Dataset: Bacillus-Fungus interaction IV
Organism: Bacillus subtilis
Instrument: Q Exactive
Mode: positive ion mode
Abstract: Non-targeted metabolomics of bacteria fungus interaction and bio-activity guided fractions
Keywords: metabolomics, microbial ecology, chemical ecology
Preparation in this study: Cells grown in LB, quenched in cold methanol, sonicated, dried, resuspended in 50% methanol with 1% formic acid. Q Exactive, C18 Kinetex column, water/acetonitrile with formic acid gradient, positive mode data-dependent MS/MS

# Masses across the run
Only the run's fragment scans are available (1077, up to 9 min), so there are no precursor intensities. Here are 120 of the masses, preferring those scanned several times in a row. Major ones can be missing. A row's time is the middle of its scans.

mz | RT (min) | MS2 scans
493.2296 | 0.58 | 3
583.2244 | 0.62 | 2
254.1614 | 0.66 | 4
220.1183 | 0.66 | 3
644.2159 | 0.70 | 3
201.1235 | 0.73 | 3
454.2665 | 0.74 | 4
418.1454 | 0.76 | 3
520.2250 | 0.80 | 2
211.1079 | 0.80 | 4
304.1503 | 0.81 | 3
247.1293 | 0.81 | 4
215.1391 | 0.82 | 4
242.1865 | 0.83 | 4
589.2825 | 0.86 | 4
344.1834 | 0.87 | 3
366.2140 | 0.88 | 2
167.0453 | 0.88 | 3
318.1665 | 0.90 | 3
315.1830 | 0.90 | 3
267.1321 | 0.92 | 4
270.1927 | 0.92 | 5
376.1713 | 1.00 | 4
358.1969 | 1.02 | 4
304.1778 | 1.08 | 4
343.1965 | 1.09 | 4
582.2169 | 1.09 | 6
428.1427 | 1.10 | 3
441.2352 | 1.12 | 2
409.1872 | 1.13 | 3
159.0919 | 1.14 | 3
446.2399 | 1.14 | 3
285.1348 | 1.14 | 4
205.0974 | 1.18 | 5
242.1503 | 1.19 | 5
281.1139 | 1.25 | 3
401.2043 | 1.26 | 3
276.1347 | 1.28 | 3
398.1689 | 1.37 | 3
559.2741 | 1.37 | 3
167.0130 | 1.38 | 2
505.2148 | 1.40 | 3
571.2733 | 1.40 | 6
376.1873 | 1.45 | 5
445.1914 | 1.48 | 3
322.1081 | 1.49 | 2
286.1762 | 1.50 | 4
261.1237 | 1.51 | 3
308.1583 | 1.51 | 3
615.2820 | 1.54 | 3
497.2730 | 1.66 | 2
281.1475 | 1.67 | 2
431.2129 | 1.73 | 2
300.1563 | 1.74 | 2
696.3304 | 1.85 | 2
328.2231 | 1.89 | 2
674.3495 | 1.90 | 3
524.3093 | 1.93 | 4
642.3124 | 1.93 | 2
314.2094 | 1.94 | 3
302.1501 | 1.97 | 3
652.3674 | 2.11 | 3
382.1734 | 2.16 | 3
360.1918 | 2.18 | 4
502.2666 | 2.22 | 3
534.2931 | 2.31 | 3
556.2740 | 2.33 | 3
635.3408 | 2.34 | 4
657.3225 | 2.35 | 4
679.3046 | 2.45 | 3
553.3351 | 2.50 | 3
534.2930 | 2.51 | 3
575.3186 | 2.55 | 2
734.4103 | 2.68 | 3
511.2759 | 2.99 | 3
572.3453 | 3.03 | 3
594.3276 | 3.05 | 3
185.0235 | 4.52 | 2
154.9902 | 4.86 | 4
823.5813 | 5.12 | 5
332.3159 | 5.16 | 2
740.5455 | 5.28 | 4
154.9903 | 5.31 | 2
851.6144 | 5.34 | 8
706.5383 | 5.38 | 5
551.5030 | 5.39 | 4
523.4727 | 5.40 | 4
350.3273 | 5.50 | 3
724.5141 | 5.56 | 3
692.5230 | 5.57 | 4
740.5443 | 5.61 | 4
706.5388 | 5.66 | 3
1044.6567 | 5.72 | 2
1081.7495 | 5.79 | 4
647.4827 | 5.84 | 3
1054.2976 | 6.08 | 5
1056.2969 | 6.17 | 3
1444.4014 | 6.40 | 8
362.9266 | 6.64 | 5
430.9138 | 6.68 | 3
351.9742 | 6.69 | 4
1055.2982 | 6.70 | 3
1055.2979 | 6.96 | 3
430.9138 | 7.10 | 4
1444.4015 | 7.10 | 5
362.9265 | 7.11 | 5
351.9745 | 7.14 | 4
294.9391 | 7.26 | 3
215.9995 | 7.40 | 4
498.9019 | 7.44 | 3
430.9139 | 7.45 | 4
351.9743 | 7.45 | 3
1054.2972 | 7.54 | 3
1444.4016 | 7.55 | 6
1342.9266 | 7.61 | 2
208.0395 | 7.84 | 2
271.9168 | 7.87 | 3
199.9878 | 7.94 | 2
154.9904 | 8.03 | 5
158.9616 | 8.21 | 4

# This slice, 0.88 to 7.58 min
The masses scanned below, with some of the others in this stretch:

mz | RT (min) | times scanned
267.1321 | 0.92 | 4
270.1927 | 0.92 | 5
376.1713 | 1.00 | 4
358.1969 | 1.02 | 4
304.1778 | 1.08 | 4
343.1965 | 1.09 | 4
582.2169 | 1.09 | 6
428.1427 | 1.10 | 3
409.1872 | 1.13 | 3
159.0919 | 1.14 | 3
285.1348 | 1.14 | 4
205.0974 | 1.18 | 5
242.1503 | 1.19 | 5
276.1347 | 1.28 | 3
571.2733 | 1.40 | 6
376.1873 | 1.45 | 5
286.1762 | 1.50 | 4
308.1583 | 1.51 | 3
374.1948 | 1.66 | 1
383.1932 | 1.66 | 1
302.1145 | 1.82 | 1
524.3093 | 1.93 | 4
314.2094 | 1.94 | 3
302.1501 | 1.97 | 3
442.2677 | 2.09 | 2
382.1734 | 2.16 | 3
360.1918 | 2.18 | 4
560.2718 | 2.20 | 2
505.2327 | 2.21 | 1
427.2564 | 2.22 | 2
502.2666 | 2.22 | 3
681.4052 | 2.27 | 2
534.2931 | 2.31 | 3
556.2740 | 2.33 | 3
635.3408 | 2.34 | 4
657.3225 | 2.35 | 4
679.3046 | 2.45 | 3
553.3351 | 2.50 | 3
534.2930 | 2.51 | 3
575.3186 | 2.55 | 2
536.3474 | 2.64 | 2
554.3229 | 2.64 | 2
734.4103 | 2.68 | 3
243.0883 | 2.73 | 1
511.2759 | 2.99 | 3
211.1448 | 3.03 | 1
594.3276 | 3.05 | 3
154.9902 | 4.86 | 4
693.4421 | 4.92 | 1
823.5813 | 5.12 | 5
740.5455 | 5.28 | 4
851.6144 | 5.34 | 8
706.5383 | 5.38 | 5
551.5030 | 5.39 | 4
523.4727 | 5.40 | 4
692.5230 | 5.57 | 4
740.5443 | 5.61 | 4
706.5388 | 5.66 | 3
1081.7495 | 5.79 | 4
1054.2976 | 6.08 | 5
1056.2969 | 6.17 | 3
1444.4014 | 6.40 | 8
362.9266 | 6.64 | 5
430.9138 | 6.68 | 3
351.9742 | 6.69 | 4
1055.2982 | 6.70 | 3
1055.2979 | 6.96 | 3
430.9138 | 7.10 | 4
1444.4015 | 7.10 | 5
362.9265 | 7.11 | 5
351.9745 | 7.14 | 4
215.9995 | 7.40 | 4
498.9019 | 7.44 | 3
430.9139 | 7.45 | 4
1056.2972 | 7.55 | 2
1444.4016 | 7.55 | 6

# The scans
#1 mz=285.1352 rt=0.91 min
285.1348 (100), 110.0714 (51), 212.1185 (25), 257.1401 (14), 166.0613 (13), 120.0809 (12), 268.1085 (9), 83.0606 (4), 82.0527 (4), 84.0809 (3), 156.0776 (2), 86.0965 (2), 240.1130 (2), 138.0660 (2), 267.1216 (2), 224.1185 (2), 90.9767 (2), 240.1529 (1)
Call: Likely CYCLO(-HIS-PHE), O=C1NC(Cc2cnc[nH]2)C(=O)NC1Cc1ccccc1 or a close isomer (C15H16N4O2, [M+H]+).
Annotated peaks:
  m/z 285.1348 precursor
  m/z 268.1085 C15H14N3O2+ loss of NH3
  m/z 257.1401 C14H17N4O+ loss of CO
  m/z 212.1185 C13H14N3+ loss of C2H3NO2
  m/z 166.0613 C7H8N3O2+ loss of C8H9N
  m/z 156.0776 C6H10N3O2+ loss of C9H7N
  m/z 120.0809 C8H10N+ loss of C7H7N3O2
  m/z 110.0714 C5H8N3+ loss of C10H9NO2
  m/z 84.0809 C5H10N+
  m/z 83.0606 C4H7N2+

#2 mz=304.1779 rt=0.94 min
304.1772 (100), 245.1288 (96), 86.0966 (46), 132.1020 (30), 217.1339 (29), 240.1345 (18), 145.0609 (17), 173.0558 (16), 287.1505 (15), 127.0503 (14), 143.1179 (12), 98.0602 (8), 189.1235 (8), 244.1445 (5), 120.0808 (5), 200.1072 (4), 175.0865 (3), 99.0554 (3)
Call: Likely N=C(N)NCCCC1NC(=O)C(Cc2ccccc2)NC1=O or a close isomer (C15H21N5O2, [M+H]+).
Annotated peaks:
  m/z 304.1772 precursor
  m/z 287.1505 C15H19N4O2+ loss of NH3
  m/z 245.1288 C14H17N2O2+ loss of CH5N3
  m/z 244.1445 C14H18N3O+ loss of CH4N2O
  m/z 217.1339 C13H17N2O+ loss of C2H5N3O
  m/z 200.1072 C13H14NO+ loss of C2H8N4O
  m/z 143.1179 C7H15N2O+ loss of C8H7N3O
  m/z 132.1020 C6H14NO2+ loss of C9H8N4
  m/z 127.0503 C5H7N2O2+ loss of C10H15N3
  m/z 120.0808 C8H10N+ loss of C7H12N4O2
  m/z 98.0602 C5H8NO+
  m/z 86.0966 C5H12N+

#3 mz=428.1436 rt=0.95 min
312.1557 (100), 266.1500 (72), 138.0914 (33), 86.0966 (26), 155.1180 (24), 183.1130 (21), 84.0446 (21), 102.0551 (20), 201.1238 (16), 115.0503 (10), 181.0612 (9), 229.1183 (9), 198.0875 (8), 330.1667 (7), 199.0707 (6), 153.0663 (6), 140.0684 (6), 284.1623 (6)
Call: Likely formula C14H26N3O10P ([M+H]+, ion C14H27N3O10P+).
Annotated peaks:
  m/z 330.1667 C14H24N3O6+ loss of H3PO4
  m/z 284.1623 C11H27NO5P+ loss of C3N2O5
  m/z 266.1500 C13H20N3O3+
  m/z 229.1183 C10H17N2O4+ loss of C4H10NO6P
  m/z 201.1238 C9H17N2O3+
  m/z 199.0707 C8H11N2O4+
  m/z 198.0875 C8H12N3O3+
  m/z 183.1130 C9H15N2O2+
  m/z 181.0612 C8H9N2O3+
  m/z 155.1180 C8H15N2O+
  m/z 153.0663 C7H9N2O2+
  m/z 138.0914 C8H12NO+
  m/z 115.0503 C4H7N2O2+
  m/z 102.0551 C4H8NO2+
  m/z 86.0966 C5H12N+
  m/z 84.0446 C4H6NO+
Structure candidates for C14H26N3O10P [M+H]+, most likely first:
  CCC(C)C(NC(=O)C(COP(=O)(O)O)NC(=O)C(N)CCC(=O)O)C(=O)O (in silico) (0.10)
  CC(C)CC(NC(=O)C(COP(=O)(O)O)NC(=O)C(N)CCC(=O)O)C(=O)O (in silico) (0.06)
  something else (0.84)

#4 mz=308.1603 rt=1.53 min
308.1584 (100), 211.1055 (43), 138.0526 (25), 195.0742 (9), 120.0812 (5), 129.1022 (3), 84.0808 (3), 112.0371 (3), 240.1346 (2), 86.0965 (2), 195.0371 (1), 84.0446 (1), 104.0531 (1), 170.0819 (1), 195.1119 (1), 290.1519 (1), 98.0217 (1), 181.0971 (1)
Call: Likely formula C13H23N3O4 ([M+Na]+, ion C13H23N3NaO4+).
Annotated peaks:
  m/z 308.1584 precursor
  m/z 240.1346 C11H18N3O3+ loss of C2H5NaO
  m/z 211.1055 C8H16N2NaO3+ loss of C5H7NO
  m/z 195.0742 C7H12N2NaO3+ loss of C6H11NO
  m/z 138.0526 C5H9NNaO2+ loss of C8H14N2O2
  m/z 129.1022 C6H13N2O+ loss of C7H10NNaO3
  m/z 120.0812 C8H10N+ loss of C5H13N2NaO4
  m/z 112.0371 C3H7NNaO2+ loss of C10H16N2O2
  m/z 86.0965 C5H12N+
  m/z 84.0808 C5H10N+
Structure candidates for C13H23N3O4 [M+Na]+, most likely first:
  Val-Ala-Pro, CC(NC(=O)C(N)C(C)C)C(=O)N1CCCC1C(=O)O (0.45)
  Ala-Val-Pro, CC(N)C(=O)NC(C(=O)N1CCCC1C(=O)O)C(C)C (0.09)
  something else (0.46)

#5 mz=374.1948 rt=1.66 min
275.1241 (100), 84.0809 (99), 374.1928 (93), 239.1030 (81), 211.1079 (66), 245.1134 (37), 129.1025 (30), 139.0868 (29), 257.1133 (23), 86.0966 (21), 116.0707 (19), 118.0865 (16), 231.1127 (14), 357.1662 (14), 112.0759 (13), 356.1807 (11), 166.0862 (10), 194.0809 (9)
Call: Low-mass fragments fit 139.0868 C7H11N2O+, 129.1025 C6H13N2O+, 118.0865 C5H12NO2+, 116.0707 C5H10NO2+, 112.0759 C6H10NO+, 86.0966 C5H12N+, 84.0809 C5H10N+. Possible markers: 86.0966 (leucine or isoleucine immonium), 84.0809 (lysine or pipecolate immonium).

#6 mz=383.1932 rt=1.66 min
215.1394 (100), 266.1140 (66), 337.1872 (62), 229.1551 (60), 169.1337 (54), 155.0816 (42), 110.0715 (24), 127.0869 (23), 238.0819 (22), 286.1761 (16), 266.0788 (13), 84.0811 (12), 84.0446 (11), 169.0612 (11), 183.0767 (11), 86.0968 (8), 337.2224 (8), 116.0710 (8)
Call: Likely formula C17H26N4O6 ([M+H]+, ion C17H27N4O6+).
Annotated peaks:
  m/z 337.1872 C16H25N4O4+ loss of CH2O2
  m/z 286.1761 C13H24N3O4+ loss of C4H3NO2
  m/z 266.1140 C12H16N3O4+ loss of C5H11NO2
  m/z 238.0819 C10H12N3O4+ loss of C7H15NO2
  m/z 229.1551 C11H21N2O3+ loss of C6H6N2O3
  m/z 215.1394 C10H19N2O3+ loss of C7H8N2O3
  m/z 183.0767 C8H11N2O3+
  m/z 169.1337 C9H17N2O+
  m/z 169.0612 C7H9N2O3+
  m/z 155.0816 C7H11N2O2+
  m/z 127.0869 C6H11N2O+
  m/z 116.0710 C5H10NO2+
  m/z 110.0715 C5H8N3+
  m/z 86.0968 C5H12N+
  m/z 84.0811 C5H10N+
  m/z 84.0446 C4H6NO+
Structure candidates, most likely first:
  CC(C)C(NC(=O)C1CCCN1C(=O)CNC(=O)C1CCC(=O)N1)C(=O)O as [M+H]+ (in silico) (0.19)
  CC(C)C(NC(=O)C1CCCN1C(=O)CNC(=O)C(N)CCC(=O)O)C(=O)O as [M+H-H2O]+ (in silico) (0.03)
  something else (0.78)

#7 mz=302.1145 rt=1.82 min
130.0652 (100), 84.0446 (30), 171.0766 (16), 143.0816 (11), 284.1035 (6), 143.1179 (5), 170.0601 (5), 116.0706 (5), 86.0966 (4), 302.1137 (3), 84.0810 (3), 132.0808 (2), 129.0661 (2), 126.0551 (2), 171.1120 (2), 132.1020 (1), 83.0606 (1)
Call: Tentative composition C15H16N3O4+. A better scan would help confirm this.
Annotated peaks:
  m/z 302.1137 precursor
  m/z 284.1035 C15H14N3O3+ loss of H2O
  m/z 171.0766 C7H11N2O3+ loss of C8H5NO
  m/z 170.0601 C11H8NO+ loss of C4H8N2O3
  m/z 143.0816 C6H11N2O2+ loss of C9H5NO2
  m/z 130.0652 C9H8N+ loss of C6H8N2O4
  m/z 116.0706 C5H10NO2+ loss of C10H6N2O2
  m/z 84.0446 C4H6NO+
Structure candidates for C15H15N3O4 [M+H]+, most likely first:
  NC(=O)C=CC(=O)NC(Cc1c[nH]c2ccccc12)C(=O)O (in silico) (0.12)
  something else (0.88)

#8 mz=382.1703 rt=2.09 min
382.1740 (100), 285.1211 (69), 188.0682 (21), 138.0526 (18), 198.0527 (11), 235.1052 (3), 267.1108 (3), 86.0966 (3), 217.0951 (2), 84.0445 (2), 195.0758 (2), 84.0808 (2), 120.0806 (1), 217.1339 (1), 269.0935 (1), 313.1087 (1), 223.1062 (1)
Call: Tentative formulas, best first: C15H28NO10+, score 0.48.

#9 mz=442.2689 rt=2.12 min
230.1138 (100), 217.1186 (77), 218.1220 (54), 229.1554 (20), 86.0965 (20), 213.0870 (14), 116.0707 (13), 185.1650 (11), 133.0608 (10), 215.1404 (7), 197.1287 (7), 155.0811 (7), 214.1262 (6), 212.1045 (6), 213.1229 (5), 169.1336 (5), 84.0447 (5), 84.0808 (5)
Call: Tentative composition C20H36N5O6+. A better scan would help confirm this.
Annotated peaks:
  m/z 230.1138 C9H16N3O4+
  m/z 229.1554 C11H21N2O3+
  m/z 217.1186 C9H17N2O4+
  m/z 213.1229 C10H17N2O3+
  m/z 213.0870 C9H13N2O4+
  m/z 197.1287 C10H17N2O2+
  m/z 185.1650 C10H21N2O+
  m/z 169.1336 C9H17N2O+
  m/z 155.0811 C7H11N2O2+
  m/z 133.0608 C4H9N2O3+
  m/z 116.0707 C5H10NO2+
  m/z 86.0965 C5H12N+
  m/z 84.0808 C5H10N+
  m/z 84.0447 C4H6NO+

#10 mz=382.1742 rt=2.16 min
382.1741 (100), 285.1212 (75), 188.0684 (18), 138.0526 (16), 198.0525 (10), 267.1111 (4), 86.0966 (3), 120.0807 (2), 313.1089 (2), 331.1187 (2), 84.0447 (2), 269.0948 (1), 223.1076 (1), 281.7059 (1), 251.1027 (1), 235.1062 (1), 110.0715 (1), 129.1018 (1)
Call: Likely Pro-Phe-Pro, O=C(NC(Cc1ccccc1)C(=O)N1CCCC1C(=O)O)C1CCCN1 or a close isomer (C19H25N3O4, [M+Na]+).
Annotated peaks:
  m/z 382.1741 precursor
  m/z 285.1212 C14H18N2NaO3+ loss of C5H7NO
  m/z 267.1111 C14H16N2NaO2+ loss of C5H9NO2
  m/z 198.0525 C10H9NNaO2+ loss of C9H16N2O2
  m/z 188.0684 C9H11NNaO2+ loss of C10H14N2O2
  m/z 138.0526 C5H9NNaO2+

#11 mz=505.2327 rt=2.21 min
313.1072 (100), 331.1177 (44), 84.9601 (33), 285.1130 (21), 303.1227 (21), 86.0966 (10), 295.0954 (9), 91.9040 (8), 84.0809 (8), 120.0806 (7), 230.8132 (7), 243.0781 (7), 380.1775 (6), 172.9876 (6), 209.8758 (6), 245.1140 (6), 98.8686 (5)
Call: Low-mass fragments fit 120.0806 C8H10N+, 86.0966 C5H12N+, 84.0809 C5H10N+.

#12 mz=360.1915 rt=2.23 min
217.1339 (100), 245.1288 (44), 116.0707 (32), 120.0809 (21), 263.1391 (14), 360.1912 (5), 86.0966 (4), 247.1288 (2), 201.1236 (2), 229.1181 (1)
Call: Appears at about the same time as scan 10, and the two masses fit one molecule, C19H25N3O4, as [M+Na]+ there and [M+H]+ here. Likely Pro-Phe-Pro, O=C(NC(Cc1ccccc1)C(=O)N1CCCC1C(=O)O)C1CCCN1 or a close isomer (C19H25N3O4, [M+H]+). Class: Polypeptides.
Annotated peaks:
  m/z 360.1912 precursor
  m/z 263.1391 C14H19N2O3+ loss of C5H7NO
  m/z 245.1288 C14H17N2O2+ loss of C5H9NO2
  m/z 217.1339 C13H17N2O+ loss of C6H9NO3
  m/z 120.0809 C8H10N+
  m/z 116.0707 C5H10NO2+
  m/z 86.0966 C5H12N+

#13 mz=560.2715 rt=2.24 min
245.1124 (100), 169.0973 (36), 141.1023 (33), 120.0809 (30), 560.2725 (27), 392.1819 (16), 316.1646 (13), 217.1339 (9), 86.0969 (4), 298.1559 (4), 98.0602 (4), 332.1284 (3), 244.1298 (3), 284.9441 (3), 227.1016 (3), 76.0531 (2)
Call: Likely CC(N)C(=O)N1CCCC1C(=O)NC(Cc1ccccc1)C(=O)N1CCCC1C(=O)NC(CCC(=O)O)C(=O)O or a close isomer (C27H37N5O8, [M+H]+). Class: Polypeptides.
Annotated peaks:
  m/z 560.2725 precursor
  m/z 392.1819 C19H26N3O6+ loss of C8H12N2O2
  m/z 316.1646 C17H22N3O3+
  m/z 245.1124 C10H17N2O5+
  m/z 217.1339 C13H17N2O+
  m/z 169.0973 C8H13N2O2+
  m/z 141.1023 C7H13N2O+
  m/z 120.0809 C8H10N+

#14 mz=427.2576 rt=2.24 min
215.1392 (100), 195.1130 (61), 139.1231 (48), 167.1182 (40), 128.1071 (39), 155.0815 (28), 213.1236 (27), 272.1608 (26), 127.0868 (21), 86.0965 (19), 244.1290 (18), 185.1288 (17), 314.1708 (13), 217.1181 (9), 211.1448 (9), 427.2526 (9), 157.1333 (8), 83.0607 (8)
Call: Likely formula C20H34N4O6 ([M+H]+, ion C20H35N4O6+).
Annotated peaks:
  m/z 427.2526 precursor
  m/z 314.1708 C14H24N3O5+ loss of C6H11NO
  m/z 272.1608 C12H22N3O4+ loss of C8H13NO2
  m/z 244.1290 C10H18N3O4+ loss of C10H17NO2
  m/z 217.1181 C9H17N2O4+
  m/z 215.1392 C10H19N2O3+
  m/z 213.1236 C10H17N2O3+
  m/z 211.1448 C11H19N2O2+
  m/z 195.1130 C10H15N2O2+
  m/z 185.1288 C9H17N2O2+
  m/z 167.1182 C9H15N2O+
  m/z 157.1333 C8H17N2O+
  m/z 155.0815 C7H11N2O2+
  m/z 139.1231 C8H15N2+
  m/z 128.1071 C7H14NO+
  m/z 127.0868 C6H11N2O+
  m/z 86.0965 C5H12N+
  m/z 83.0607 C4H7N2+

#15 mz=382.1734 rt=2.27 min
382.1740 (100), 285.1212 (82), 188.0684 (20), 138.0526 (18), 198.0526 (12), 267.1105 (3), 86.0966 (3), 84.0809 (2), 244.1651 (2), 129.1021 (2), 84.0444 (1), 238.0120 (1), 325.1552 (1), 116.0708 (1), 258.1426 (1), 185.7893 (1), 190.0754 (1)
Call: Likely Pro-Phe-Pro, O=C(NC(Cc1ccccc1)C(=O)N1CCCC1C(=O)O)C1CCCN1 or a close isomer (C19H25N3O4, [M+Na]+).
Annotated peaks:
  m/z 382.1740 precursor
  m/z 285.1212 C14H18N2NaO3+ loss of C5H7NO
  m/z 267.1105 C14H16N2NaO2+ loss of C5H9NO2
  m/z 198.0526 C10H9NNaO2+ loss of C9H16N2O2
  m/z 188.0684 C9H11NNaO2+ loss of C10H14N2O2
  m/z 138.0526 C5H9NNaO2+

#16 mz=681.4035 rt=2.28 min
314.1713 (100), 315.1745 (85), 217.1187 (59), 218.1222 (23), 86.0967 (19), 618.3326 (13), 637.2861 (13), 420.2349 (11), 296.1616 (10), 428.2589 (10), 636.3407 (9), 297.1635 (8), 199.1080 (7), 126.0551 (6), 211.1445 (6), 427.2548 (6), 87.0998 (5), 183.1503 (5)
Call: Low-mass fragments fit 126.0551 C6H8NO2+, 86.0967 C5H12N+. Possible markers: 86.0967 (leucine or isoleucine immonium).

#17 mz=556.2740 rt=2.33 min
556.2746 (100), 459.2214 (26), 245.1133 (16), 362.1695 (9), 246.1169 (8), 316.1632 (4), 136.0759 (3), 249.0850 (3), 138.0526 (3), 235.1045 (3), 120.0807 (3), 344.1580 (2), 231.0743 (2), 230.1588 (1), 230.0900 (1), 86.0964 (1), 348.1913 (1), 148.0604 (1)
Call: Tentative composition C26H39N5NaO7+.
Annotated peaks:
  m/z 556.2746 precursor
  m/z 459.2214 C21H32N4NaO6+ loss of C5H7NO
  m/z 362.1695 C16H25N3NaO5+ loss of C10H14N2O2
  m/z 249.0850 C10H14N2NaO4+
  m/z 246.1169 C6H17N5NaO4+
  m/z 245.1133 C10H17N2O5+
  m/z 231.0743 C10H12N2NaO3+
  m/z 230.1588 C7H21N5NaO2+
  m/z 230.0900 C10H13N3NaO2+
  m/z 138.0526 C5H9NNaO2+
  m/z 136.0759 C8H10NO+
  m/z 120.0807 C8H10N+
  m/z 86.0964 C5H12N+

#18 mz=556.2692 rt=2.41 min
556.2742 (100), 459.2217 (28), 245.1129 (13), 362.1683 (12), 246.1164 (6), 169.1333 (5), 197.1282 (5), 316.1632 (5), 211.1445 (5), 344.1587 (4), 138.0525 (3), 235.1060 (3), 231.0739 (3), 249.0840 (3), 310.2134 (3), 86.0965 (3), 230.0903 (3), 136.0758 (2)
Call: Low-mass fragments fit 136.0758 C8H10NO+, 86.0965 C5H12N+.

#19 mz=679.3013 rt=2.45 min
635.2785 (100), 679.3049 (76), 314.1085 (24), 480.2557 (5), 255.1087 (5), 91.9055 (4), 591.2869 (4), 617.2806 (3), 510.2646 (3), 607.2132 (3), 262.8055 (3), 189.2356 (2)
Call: Tentative formulas, best first: C40H43N2O8+, score 0.14.

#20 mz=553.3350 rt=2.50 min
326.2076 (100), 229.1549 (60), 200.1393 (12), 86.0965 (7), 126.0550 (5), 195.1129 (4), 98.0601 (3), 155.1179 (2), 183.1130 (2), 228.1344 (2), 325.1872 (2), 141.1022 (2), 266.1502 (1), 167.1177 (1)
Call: [M+H]+ of C26H44N6O7; a weak lead is CCC(C)C(NC(=O)C(N)CC(N)=O)C(=O)N1CCCC1C(=O)N1CCCC1C(=O)NC(CC(C)C)C(=O)O or something close to it.
Annotated peaks:
  m/z 326.2076 C16H28N3O4+
  m/z 229.1549 C11H21N2O3+
  m/z 200.1393 C9H18N3O2+
  m/z 195.1129 C10H15N2O2+
  m/z 126.0550 C6H8NO2+
  m/z 86.0965 C5H12N+

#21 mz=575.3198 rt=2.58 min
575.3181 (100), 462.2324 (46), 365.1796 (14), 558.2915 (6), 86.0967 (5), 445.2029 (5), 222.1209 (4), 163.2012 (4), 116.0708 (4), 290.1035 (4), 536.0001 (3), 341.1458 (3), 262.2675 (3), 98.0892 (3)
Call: Comes out with scan 20, and the two masses fit one molecule, C26H44N6O7, as [M+H]+ there and [M+Na]+ here. [M+Na]+ of C26H44N6O7; a weak lead is CCC(C)C(NC(=O)C(N)CC(N)=O)C(=O)N1CCCC1C(=O)N1CCCC1C(=O)NC(CC(C)C)C(=O)O or something close to it.
Annotated peaks:
  m/z 575.3181 precursor
  m/z 558.2915 C26H41N5NaO7+ loss of NH3
  m/z 462.2324 C20H33N5NaO6+ loss of C6H11NO
  m/z 116.0708 C5H10NO2+
  m/z 86.0967 C5H12N+
Structure candidates for C26H44N6O7 [M+Na]+, most likely first:
  CCC(C)C(NC(=O)C(N)CC(N)=O)C(=O)N1CCCC1C(=O)N1CCCC1C(=O)NC(CC(C)C)C(=O)O (0.43)
  CCC(C)C(NC(=O)C1CCCN1C(=O)C1CCCN1C(=O)C(NC(=O)C(N)CC(N)=O)C(C)CC)C(=O)O (in silico) (0.03)
  something else (0.54)

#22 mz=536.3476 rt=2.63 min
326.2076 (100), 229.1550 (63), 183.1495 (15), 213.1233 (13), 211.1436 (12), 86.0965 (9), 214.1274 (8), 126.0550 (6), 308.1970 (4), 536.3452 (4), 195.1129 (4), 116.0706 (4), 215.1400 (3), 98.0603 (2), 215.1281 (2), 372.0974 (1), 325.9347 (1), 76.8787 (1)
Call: Low-mass fragments fit 126.0550 C6H8NO2+, 86.0965 C5H12N+.

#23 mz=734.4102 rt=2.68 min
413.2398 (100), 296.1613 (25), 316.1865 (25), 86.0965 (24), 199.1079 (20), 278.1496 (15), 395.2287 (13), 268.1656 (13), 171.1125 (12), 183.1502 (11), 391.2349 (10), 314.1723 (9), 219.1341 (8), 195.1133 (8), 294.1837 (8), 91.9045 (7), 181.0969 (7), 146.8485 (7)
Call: Tentative composition C35H56N7O10+.
Annotated peaks:
  m/z 316.1865 C14H26N3O5+
  m/z 278.1496 C14H20N3O3+
  m/z 268.1656 C13H22N3O3+
  m/z 219.1341 C9H19N2O4+
  m/z 199.1079 C9H15N2O3+
  m/z 195.1133 C10H15N2O2+
  m/z 183.1502 C10H19N2O+
  m/z 181.0969 C9H13N2O2+
  m/z 171.1125 C8H15N2O2+
  m/z 86.0965 C5H12N+

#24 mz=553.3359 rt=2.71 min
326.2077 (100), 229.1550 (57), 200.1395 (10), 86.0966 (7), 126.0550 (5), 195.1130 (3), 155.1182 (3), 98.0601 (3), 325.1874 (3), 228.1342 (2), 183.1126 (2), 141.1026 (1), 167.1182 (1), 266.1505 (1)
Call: [M+H]+ of C26H44N6O7; a weak lead is CCC(C)C(NC(=O)C(N)CC(N)=O)C(=O)N1CCCC1C(=O)N1CCCC1C(=O)NC(CC(C)C)C(=O)O or something close to it.
Annotated peaks:
  m/z 326.2077 C16H28N3O4+
  m/z 229.1550 C11H21N2O3+
  m/z 200.1395 C9H18N3O2+
  m/z 126.0550 C6H8NO2+
  m/z 86.0966 C5H12N+

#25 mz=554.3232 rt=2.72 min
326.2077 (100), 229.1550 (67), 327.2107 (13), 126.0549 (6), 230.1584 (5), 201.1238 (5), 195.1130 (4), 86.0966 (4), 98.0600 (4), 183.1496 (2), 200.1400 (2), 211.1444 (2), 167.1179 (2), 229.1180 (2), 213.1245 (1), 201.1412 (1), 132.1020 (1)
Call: Tentative formulas, best first: C31H44N3O6+, score 0.52. If right, neutral C31H43N3O6, [M+H]+. Under C31H44N3O6+: fragments: 326.2077 C16H28N3O4+, 229.1550 C11H21N2O3+, 201.1238 C9H17N2O3+, 195.1130 C10H15N2O2+, 126.0549 C6H8NO2+.

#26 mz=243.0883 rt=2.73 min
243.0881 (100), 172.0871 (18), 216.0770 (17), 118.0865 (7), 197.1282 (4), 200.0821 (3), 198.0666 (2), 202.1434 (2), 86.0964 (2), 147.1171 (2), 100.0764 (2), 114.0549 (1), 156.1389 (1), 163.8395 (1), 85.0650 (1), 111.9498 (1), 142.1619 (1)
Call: Likely lumichrome, Cc1cc2nc3[nH]c(=O)[nH]c(=O)c3nc2cc1C (C12H10N4O2, [M+H]+).
Annotated peaks:
  m/z 243.0881 precursor
  m/z 216.0770 C11H10N3O2+ loss of HCN
  m/z 200.0821 C11H10N3O+ loss of HNCO
  m/z 198.0666 C11H8N3O+ loss of CH3NO
  m/z 172.0871 C10H10N3+ loss of C2HNO2
Structure candidates for C12H10N4O2 [M+H]+, most likely first:
  lumichrome, Cc1cc2nc3[nH]c(=O)[nH]c(=O)c3nc2cc1C (0.89)
  something else (0.11)

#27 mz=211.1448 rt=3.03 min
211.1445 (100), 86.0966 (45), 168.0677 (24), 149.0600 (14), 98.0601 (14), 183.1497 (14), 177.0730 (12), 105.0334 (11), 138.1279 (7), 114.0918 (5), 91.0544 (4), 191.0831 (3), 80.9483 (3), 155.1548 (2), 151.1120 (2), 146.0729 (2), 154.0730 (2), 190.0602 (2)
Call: [M+H]+ of C11H18N2O2; a weak lead is Cyclo(proline-leucine), CC(C)CC1NC(=O)C2CCCN2C1=O or something close to it.
Annotated peaks:
  m/z 211.1445 precursor
  m/z 183.1497 C10H19N2O+ loss of CO
  m/z 155.1548 C9H19N2+ loss of C2O2
  m/z 151.1120 C10H15O+ loss of CH4N2O
  m/z 138.1279 C9H16N+ loss of C2H3NO2
  m/z 114.0918 C6H12NO+ loss of C5H7NO
  m/z 105.0334 C7H5O+
  m/z 98.0601 C5H8NO+ loss of C6H11NO
  m/z 91.0544 C7H7+ loss of C4H12N2O2
  m/z 86.0966 C5H12N+ loss of C6H7NO2
Structure candidates for C11H18N2O2 [M+H]+, most likely first:
  Cyclo(proline-leucine), CC(C)CC1NC(=O)C2CCCN2C1=O (0.33)
  something else (0.67)

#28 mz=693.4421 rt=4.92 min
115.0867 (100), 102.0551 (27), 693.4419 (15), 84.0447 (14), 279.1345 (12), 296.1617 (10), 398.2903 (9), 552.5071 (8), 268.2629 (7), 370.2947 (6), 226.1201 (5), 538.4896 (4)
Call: Low-mass fragments fit 115.0867 C5H11N2O+, 102.0551 C4H8NO2+, 84.0447 C4H6NO+.

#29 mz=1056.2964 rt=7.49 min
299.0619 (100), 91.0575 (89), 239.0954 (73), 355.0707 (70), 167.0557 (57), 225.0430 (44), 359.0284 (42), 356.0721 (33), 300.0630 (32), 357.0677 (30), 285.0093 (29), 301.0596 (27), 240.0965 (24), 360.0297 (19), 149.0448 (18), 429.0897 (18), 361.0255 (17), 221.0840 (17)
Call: Reads as siloxane background ion.

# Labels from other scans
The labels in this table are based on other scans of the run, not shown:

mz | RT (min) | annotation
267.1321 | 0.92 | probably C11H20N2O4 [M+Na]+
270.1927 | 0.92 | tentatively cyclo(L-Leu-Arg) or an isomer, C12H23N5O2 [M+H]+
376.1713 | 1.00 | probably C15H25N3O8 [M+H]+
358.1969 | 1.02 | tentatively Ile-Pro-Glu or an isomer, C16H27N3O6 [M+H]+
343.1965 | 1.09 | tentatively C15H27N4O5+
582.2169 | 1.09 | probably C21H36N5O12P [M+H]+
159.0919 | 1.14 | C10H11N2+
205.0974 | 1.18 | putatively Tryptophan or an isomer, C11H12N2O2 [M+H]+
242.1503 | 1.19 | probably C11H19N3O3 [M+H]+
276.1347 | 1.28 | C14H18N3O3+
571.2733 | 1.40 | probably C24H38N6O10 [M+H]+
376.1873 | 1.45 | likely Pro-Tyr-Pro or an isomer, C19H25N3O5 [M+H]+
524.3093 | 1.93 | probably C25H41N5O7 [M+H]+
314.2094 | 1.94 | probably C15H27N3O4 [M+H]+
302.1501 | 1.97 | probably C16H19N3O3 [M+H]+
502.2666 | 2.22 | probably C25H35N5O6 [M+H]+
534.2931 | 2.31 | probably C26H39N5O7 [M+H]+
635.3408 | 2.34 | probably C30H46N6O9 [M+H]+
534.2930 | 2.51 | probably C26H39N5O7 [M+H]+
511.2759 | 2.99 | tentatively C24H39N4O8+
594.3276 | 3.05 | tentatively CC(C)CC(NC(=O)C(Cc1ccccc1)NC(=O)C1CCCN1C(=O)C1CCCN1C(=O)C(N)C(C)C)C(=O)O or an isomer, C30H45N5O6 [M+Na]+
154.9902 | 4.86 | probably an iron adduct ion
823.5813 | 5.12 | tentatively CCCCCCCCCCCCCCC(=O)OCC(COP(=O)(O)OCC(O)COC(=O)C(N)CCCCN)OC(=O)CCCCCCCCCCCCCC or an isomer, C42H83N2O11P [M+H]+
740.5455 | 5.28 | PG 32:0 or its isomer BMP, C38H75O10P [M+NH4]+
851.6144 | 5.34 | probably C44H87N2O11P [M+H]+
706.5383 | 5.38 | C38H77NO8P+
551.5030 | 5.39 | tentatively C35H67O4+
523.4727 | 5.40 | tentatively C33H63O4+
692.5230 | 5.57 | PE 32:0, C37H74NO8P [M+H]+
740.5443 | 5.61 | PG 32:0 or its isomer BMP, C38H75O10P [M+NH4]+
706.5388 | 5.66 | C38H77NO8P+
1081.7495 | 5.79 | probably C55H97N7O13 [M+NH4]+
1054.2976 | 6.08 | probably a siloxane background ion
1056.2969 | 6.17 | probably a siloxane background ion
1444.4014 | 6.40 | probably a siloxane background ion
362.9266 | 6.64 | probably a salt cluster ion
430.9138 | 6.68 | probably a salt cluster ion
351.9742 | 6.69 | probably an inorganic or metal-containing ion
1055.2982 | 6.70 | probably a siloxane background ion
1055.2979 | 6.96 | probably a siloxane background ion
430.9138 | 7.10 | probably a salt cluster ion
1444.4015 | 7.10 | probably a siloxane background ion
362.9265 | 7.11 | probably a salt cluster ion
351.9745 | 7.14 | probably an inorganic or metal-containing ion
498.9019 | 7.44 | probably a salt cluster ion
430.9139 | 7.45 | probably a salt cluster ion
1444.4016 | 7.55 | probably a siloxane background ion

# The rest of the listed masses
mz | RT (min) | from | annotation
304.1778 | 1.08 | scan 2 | likely N=C(N)NCCCC1NC(=O)C(Cc2ccccc2)NC1=O or an isomer, C15H21N5O2 [M+H]+
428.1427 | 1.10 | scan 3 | probably C14H26N3O10P [M+H]+
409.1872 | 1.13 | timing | probably [2M+H]+ of the molecule that gives 205.0974 (putatively Tryptophan or an isomer)
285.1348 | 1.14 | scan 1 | likely CYCLO(-HIS-PHE) or an isomer, C15H16N4O2 [M+H]+
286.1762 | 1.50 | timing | probably [M+H]+ of the molecule that gives 308.1583 (C13H23N3O4)
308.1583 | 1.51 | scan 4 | probably C13H23N3O4 [M+Na]+
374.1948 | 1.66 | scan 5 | unassigned
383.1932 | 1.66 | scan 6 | probably C17H26N4O6 [M+H]+
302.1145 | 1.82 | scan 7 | tentatively C15H16N3O4+
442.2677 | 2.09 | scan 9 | tentatively C20H36N5O6+
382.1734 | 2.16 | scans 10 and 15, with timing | probably [M+Na]+ of the molecule that gives 360.1918 (likely Pro-Phe-Pro or an isomer)
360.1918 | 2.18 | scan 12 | likely Pro-Phe-Pro or an isomer, C19H25N3O4 [M+H]+
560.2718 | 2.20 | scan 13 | likely CC(N)C(=O)N1CCCC1C(=O)NC(Cc1ccccc1)C(=O)N1CCCC1C(=O)NC(CCC(=O)O)C(=O)O or an isomer, C27H37N5O8 [M+H]+
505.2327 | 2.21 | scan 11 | unassigned
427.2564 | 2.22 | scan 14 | probably C20H34N4O6 [M+H]+
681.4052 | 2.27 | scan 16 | unassigned
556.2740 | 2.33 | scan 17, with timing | probably [M+Na]+ of the molecule that gives 534.2931 (C26H39N5O7)
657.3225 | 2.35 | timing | probably [M+Na]+ of the molecule that gives 635.3408 (C30H46N6O9)
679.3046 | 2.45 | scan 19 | unassigned
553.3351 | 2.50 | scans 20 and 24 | tentatively CCC(C)C(NC(=O)C(N)CC(N)=O)C(=O)N1CCCC1C(=O)N1CCCC1C(=O)NC(CC(C)C)C(=O)O or an isomer, C26H44N6O7 [M+H]+
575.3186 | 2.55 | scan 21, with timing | probably [M+Na]+ of the molecule that gives 553.3351 (C26H44N6O7)
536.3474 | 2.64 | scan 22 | unassigned
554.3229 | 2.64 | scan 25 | unassigned
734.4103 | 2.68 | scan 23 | tentatively C35H56N7O10+
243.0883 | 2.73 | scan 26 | likely lumichrome, C12H10N4O2 [M+H]+
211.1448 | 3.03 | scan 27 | tentatively Cyclo(proline-leucine) or an isomer, C11H18N2O2 [M+H]+
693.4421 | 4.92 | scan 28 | unassigned
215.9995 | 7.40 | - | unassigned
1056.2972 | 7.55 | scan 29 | probably a siloxane background ion

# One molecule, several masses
- At 1.18 min, 2 masses probably come from one molecule, putatively Tryptophan or an isomer (C11H12N2O2): 205.0974 [M+H]+ and 409.1872 [2M+H]+.
- At 1.51 min, 2 masses probably come from one molecule, C13H23N3O4: 308.1583 [M+Na]+ and 286.1762 [M+H]+.
- At 2.18 min, 2 masses probably come from one molecule, likely Pro-Phe-Pro or an isomer (C19H25N3O4): 360.1918 [M+H]+ and 382.1734 [M+Na]+.
- At 2.31 min, 2 masses probably come from one molecule, C26H39N5O7: 534.2931 [M+H]+ and 556.2740 [M+Na]+.
- At 2.34 min, 2 masses probably come from one molecule, C30H46N6O9: 635.3408 [M+H]+ and 657.3225 [M+Na]+.
- At 2.50 min, 2 masses probably come from one molecule, tentatively CCC(C)C(NC(=O)C(N)CC(N)=O)C(=O)N1CCCC1C(=O)N1CCCC1C(=O)NC(CC(C)C)C(=O)O or an isomer (C26H44N6O7): 553.3351 [M+H]+ and 575.3186 [M+Na]+.